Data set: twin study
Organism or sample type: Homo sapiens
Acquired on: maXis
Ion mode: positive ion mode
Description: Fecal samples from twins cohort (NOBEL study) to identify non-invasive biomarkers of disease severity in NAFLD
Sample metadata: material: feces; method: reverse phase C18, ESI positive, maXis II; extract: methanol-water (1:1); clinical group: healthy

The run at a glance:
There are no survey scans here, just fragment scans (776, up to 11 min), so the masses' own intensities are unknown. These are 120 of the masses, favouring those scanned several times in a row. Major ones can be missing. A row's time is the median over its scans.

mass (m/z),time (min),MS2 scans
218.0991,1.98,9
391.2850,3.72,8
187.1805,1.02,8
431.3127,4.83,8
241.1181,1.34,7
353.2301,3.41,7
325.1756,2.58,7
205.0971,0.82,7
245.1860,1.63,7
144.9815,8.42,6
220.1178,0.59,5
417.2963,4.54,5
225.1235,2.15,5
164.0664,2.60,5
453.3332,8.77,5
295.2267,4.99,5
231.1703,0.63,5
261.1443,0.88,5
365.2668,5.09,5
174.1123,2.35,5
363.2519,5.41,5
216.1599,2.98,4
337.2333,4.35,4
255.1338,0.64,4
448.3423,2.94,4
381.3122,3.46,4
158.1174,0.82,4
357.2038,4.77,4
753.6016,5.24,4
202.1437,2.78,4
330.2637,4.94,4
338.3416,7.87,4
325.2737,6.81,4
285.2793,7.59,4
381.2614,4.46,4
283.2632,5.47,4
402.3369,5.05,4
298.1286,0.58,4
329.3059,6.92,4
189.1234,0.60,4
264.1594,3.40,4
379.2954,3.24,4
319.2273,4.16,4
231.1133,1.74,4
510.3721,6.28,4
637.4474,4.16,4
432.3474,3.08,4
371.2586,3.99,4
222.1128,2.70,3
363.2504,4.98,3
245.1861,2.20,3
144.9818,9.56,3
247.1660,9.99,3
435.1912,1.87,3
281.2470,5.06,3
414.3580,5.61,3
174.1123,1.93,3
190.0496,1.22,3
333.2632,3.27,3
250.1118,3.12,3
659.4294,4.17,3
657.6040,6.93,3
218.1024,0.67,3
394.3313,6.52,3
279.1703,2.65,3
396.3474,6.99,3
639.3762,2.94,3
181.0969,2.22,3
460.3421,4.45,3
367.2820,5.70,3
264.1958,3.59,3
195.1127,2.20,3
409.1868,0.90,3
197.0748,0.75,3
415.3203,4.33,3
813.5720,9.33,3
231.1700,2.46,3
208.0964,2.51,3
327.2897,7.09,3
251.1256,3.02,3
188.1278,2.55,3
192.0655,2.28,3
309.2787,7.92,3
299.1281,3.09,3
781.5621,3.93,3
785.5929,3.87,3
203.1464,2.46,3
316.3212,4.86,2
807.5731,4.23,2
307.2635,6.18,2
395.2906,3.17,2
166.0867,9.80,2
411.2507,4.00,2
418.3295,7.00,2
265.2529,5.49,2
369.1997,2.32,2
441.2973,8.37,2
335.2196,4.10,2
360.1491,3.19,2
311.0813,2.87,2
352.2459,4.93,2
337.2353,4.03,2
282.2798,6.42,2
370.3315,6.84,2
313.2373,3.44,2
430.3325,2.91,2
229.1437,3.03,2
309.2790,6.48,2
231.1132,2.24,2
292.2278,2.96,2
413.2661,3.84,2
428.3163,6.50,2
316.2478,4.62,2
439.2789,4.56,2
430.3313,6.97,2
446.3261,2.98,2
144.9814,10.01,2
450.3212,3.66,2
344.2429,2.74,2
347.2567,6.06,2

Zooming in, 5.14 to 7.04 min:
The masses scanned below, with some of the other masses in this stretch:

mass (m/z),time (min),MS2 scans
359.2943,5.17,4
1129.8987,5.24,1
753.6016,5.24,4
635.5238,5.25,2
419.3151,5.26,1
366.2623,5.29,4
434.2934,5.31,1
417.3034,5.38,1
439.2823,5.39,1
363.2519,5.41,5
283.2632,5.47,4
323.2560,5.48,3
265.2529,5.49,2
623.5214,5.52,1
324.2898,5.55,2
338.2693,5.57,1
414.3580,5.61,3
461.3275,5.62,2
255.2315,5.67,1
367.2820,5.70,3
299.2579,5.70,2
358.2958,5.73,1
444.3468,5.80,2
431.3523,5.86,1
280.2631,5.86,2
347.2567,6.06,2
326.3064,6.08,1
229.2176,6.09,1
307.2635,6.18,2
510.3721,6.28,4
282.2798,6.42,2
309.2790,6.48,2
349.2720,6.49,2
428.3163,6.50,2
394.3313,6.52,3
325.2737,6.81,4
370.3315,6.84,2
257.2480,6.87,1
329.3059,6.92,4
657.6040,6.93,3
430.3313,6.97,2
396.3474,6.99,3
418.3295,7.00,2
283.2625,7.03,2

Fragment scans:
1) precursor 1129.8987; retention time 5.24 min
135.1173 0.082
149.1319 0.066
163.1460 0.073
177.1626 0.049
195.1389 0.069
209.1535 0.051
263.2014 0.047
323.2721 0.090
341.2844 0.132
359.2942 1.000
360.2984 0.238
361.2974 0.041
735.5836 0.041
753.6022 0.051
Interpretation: By mass alone: 149.1319 C11H17+, 135.1173 C10H15+. No formula scored well. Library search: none.

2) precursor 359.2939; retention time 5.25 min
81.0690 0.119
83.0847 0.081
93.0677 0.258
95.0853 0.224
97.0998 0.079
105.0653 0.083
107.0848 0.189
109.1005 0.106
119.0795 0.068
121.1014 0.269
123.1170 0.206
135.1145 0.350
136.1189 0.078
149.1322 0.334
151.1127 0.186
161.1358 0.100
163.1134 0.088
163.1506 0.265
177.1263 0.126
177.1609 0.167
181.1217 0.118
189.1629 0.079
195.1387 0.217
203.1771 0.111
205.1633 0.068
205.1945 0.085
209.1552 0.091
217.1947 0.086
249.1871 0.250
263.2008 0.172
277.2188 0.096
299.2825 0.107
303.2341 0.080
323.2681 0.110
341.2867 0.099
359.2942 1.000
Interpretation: Assigned ions: 195.1387 C12H19O2+, 149.1322 C11H17+, 123.1170 C9H15+, 121.1014 C9H13+, 107.0848 C8H11+, 95.0853 C7H11+. The ion is C24H39O2+.

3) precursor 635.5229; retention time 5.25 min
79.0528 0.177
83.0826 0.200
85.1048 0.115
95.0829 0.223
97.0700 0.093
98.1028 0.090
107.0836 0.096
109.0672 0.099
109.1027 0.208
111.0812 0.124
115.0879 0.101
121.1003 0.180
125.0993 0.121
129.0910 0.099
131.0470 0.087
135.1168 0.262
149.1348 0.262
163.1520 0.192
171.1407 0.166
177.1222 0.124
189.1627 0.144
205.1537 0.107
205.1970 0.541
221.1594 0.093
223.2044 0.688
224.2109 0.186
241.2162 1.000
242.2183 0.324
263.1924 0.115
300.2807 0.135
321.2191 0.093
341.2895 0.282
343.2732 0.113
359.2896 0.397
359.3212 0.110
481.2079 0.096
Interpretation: Fragment formulas: 241.2162 C15H29O2+, 223.2044 C15H27O+, 135.1168 C10H15+, 121.1003 C9H13+. Ion formula probably C39H71O6+.

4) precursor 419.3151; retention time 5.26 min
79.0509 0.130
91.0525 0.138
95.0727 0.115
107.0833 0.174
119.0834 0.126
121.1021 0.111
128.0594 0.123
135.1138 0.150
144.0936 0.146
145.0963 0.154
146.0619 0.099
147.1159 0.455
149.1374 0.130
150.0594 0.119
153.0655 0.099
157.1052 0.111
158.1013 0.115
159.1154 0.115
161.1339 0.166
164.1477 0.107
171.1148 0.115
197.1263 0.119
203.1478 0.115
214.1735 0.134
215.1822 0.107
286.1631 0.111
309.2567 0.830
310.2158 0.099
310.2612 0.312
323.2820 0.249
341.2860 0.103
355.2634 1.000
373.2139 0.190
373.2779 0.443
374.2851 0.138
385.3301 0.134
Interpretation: The ion is C26H43O4+. Much of the strong signal is not assigned to this ion.

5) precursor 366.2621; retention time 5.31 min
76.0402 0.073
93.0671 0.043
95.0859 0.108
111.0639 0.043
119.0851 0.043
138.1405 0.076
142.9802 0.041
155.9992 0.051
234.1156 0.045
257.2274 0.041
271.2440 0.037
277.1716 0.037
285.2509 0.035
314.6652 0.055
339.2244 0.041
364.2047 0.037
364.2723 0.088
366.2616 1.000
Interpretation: Ion formula probably C19H37NNaO4+. Another ion of the same compound would help confirm this.

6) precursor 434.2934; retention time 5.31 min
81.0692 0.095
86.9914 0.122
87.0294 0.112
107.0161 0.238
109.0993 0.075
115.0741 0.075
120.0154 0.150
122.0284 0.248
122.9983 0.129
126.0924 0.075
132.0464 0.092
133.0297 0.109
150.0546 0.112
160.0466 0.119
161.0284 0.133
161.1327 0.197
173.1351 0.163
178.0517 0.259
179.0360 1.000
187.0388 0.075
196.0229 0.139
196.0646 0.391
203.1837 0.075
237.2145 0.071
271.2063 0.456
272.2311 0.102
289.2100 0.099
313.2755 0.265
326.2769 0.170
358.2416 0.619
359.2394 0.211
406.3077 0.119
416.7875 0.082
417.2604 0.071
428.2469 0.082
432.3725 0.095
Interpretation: Likely formula C22H43NO5S ([M+H]+, ion C22H44NO5S+). (p = 0.84). Class: Carboxylic acids and derivatives.
Structure candidates for C22H43NO5S [M+H]+, most likely first: CCCCCCCCCCCCCCCC(=O)NC(CSCC(O)CO)C(=O)O, p=45%; CCCCCCCCCCCCCCCC(=O)NC(CSC(CO)CO)C(=O)O, p=5%; none of these, p=50%

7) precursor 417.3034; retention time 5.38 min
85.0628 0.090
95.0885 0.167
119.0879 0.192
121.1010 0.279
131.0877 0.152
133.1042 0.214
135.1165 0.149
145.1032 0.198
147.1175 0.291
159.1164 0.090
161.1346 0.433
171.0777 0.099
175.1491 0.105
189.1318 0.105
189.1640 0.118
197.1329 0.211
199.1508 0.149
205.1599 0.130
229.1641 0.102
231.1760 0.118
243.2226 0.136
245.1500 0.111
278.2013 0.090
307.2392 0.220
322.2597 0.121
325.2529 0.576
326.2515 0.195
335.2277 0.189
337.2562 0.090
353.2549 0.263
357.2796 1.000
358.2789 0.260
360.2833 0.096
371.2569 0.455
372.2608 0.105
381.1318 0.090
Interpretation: Losses from the precursor: C2H4O2 to 357.2796. By mass alone: 159.1164 C12H15+, 147.1175 C11H15+, 135.1165 C10H15+, 121.1010 C9H13+. No formula scored well. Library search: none.

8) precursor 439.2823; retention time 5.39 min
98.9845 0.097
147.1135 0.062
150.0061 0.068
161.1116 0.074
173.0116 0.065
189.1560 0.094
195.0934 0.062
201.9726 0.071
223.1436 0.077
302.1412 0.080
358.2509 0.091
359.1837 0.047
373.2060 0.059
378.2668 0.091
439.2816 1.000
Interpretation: Ion formula probably C26H40NaO4+. Another ion of the same compound would help confirm this.

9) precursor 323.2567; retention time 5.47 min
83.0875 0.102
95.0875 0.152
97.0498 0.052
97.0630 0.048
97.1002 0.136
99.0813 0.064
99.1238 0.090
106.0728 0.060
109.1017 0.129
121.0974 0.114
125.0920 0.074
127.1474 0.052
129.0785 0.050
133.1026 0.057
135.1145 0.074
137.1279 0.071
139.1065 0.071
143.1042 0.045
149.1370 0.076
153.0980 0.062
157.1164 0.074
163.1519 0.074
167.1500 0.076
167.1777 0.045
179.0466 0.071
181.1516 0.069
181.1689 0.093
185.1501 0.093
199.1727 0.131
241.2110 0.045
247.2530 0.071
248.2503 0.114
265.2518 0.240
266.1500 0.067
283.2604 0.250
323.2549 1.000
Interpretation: Ion formula probably C20H35O3+.

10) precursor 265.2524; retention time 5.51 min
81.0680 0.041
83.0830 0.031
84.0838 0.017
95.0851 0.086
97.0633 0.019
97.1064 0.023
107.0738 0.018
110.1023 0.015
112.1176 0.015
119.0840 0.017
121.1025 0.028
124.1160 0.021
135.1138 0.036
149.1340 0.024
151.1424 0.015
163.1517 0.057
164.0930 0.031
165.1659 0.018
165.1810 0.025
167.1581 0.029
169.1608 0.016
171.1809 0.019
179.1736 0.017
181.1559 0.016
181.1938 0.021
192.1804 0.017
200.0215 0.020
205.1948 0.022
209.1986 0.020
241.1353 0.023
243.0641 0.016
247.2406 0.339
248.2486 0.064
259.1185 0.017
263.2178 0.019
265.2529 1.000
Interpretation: The ion is C18H33O+. (p = 1.00)

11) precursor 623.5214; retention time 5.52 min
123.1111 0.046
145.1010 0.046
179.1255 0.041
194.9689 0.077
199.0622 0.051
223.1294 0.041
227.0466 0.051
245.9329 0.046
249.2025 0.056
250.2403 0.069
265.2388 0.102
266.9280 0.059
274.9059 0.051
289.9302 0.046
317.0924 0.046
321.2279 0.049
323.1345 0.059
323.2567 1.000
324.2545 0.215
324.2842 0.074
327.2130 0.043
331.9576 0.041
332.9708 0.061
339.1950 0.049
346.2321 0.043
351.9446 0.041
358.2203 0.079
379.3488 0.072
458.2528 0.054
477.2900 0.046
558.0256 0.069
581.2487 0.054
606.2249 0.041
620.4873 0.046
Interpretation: The ion is C36H72NaO6+. This scan alone may not settle the call. (p = 0.94)

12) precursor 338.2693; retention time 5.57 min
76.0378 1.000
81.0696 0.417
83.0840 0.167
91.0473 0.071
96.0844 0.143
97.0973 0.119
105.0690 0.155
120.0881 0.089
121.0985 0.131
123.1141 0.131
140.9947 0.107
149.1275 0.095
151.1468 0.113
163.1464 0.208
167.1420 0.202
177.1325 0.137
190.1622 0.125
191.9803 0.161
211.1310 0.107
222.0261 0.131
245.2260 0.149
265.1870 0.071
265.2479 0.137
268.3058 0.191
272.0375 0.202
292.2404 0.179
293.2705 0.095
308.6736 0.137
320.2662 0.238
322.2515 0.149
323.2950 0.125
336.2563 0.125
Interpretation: Peaks explained: 167.1420 C11H19O+, 163.1464 C12H19+, 81.0696 C6H9+, 76.0378 C2H6NO2+. Likely formula C20H35NO3 ([M+H]+, ion C20H36NO3+). (p = 0.79) Class: Carboxylic acids and derivatives.

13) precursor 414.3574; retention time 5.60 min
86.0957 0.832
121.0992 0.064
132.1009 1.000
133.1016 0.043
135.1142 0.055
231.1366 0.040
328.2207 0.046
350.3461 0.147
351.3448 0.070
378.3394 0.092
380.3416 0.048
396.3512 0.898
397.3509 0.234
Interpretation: The ion is C24H48NO4+. (p = 0.96) Class: Carboxylic acids and derivatives. This scan alone may not settle the call.

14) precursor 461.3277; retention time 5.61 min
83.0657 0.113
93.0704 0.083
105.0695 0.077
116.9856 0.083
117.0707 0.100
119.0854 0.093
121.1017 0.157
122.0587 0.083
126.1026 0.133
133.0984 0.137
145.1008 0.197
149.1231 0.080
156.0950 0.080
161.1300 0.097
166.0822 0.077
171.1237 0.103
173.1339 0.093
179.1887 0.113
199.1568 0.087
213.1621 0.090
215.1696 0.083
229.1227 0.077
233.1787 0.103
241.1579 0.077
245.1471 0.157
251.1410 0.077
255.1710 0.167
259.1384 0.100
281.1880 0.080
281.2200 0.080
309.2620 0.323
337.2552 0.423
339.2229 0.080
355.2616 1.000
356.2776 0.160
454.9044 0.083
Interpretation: Ion formula probably C28H45O5+.

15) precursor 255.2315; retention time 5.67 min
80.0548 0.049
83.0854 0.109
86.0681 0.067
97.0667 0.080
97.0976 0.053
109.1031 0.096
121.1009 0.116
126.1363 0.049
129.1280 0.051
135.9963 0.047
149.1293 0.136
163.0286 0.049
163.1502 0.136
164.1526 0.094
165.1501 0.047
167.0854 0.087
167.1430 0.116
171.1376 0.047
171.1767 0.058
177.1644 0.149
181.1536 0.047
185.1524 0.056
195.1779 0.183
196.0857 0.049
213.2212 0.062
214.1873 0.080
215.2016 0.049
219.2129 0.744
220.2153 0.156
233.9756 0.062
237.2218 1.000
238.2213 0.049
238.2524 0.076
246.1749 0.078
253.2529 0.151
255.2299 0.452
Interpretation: Fragment formulas: 237.2218 C16H29O+, 177.1644 C13H21+. Likely formula C16H30O2 ([M+H]+, ion C16H31O2+).

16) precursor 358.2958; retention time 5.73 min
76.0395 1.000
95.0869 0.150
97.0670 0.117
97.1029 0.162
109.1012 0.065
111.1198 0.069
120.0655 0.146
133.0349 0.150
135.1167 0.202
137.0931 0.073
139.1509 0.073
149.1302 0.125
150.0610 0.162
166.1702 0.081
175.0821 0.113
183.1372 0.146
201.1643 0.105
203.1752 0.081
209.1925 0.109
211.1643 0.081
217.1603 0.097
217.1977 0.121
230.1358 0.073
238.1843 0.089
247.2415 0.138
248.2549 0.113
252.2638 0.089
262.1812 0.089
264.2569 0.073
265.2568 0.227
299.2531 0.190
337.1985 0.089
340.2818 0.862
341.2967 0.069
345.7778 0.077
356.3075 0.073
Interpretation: The ion is C20H40NO4+. (p = 0.98) Class: Carboxylic acids and derivatives.

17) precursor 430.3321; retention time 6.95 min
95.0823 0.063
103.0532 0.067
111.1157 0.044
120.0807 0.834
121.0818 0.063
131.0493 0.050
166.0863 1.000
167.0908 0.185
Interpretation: Assigned ions: 166.0863 C9H12NO2+, 120.0807 C8H10N+. Likely formula C27H43NO3 ([M+H]+, ion C27H44NO3+). (p = 0.97) Class: Carboxylic acids and derivatives.

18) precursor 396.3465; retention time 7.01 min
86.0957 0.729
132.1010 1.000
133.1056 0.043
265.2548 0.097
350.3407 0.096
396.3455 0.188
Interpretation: [M+H]+ of FA 18:1 amide of leucine, C24H45NO3; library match, given at the level the spectrum supports. Class: N-acyl amide.

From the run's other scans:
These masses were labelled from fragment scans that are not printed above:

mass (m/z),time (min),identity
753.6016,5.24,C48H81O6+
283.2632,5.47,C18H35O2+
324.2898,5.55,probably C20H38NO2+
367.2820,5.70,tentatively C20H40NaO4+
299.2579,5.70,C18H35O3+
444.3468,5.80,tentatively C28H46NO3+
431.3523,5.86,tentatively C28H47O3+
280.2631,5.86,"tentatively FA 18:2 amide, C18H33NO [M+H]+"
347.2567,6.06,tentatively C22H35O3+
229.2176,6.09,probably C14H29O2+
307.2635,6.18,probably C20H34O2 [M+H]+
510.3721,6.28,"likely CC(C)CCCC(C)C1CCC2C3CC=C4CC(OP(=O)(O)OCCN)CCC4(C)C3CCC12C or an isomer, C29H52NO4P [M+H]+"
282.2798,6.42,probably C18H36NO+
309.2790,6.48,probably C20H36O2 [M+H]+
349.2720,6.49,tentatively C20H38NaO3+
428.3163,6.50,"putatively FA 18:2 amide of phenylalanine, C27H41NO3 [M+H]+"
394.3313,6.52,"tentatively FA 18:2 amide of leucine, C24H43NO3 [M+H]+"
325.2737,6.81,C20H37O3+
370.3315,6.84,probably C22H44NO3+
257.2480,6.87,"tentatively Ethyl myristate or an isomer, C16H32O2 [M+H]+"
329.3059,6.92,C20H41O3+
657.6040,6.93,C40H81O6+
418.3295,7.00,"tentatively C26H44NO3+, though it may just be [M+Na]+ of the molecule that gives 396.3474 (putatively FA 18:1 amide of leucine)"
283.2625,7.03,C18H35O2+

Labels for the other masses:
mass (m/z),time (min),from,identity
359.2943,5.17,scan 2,probably C24H39O2+
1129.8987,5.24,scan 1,not assigned
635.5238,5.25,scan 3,tentatively C39H71O6+
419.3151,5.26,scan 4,probably C26H43O4+ (the spectrum may be mixed)
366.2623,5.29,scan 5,tentatively C19H37NNaO4+
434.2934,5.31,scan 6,probably C22H43NO5S [M+H]+
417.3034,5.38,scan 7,not assigned
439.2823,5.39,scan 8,tentatively C26H40NaO4+
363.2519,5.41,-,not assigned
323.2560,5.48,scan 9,tentatively C20H35O3+
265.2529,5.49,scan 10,C18H33O+
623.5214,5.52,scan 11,probably C36H72NaO6+
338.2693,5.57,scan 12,probably C20H35NO3 [M+H]+
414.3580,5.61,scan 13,probably C24H48NO4+
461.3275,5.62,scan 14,tentatively C28H45O5+
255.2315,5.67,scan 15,probably C16H30O2 [M+H]+
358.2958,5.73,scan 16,C20H40NO4+
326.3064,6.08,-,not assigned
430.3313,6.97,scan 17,probably C27H43NO3 [M+H]+
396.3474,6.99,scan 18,"putatively FA 18:1 amide of leucine, C24H45NO3 [M+H]+"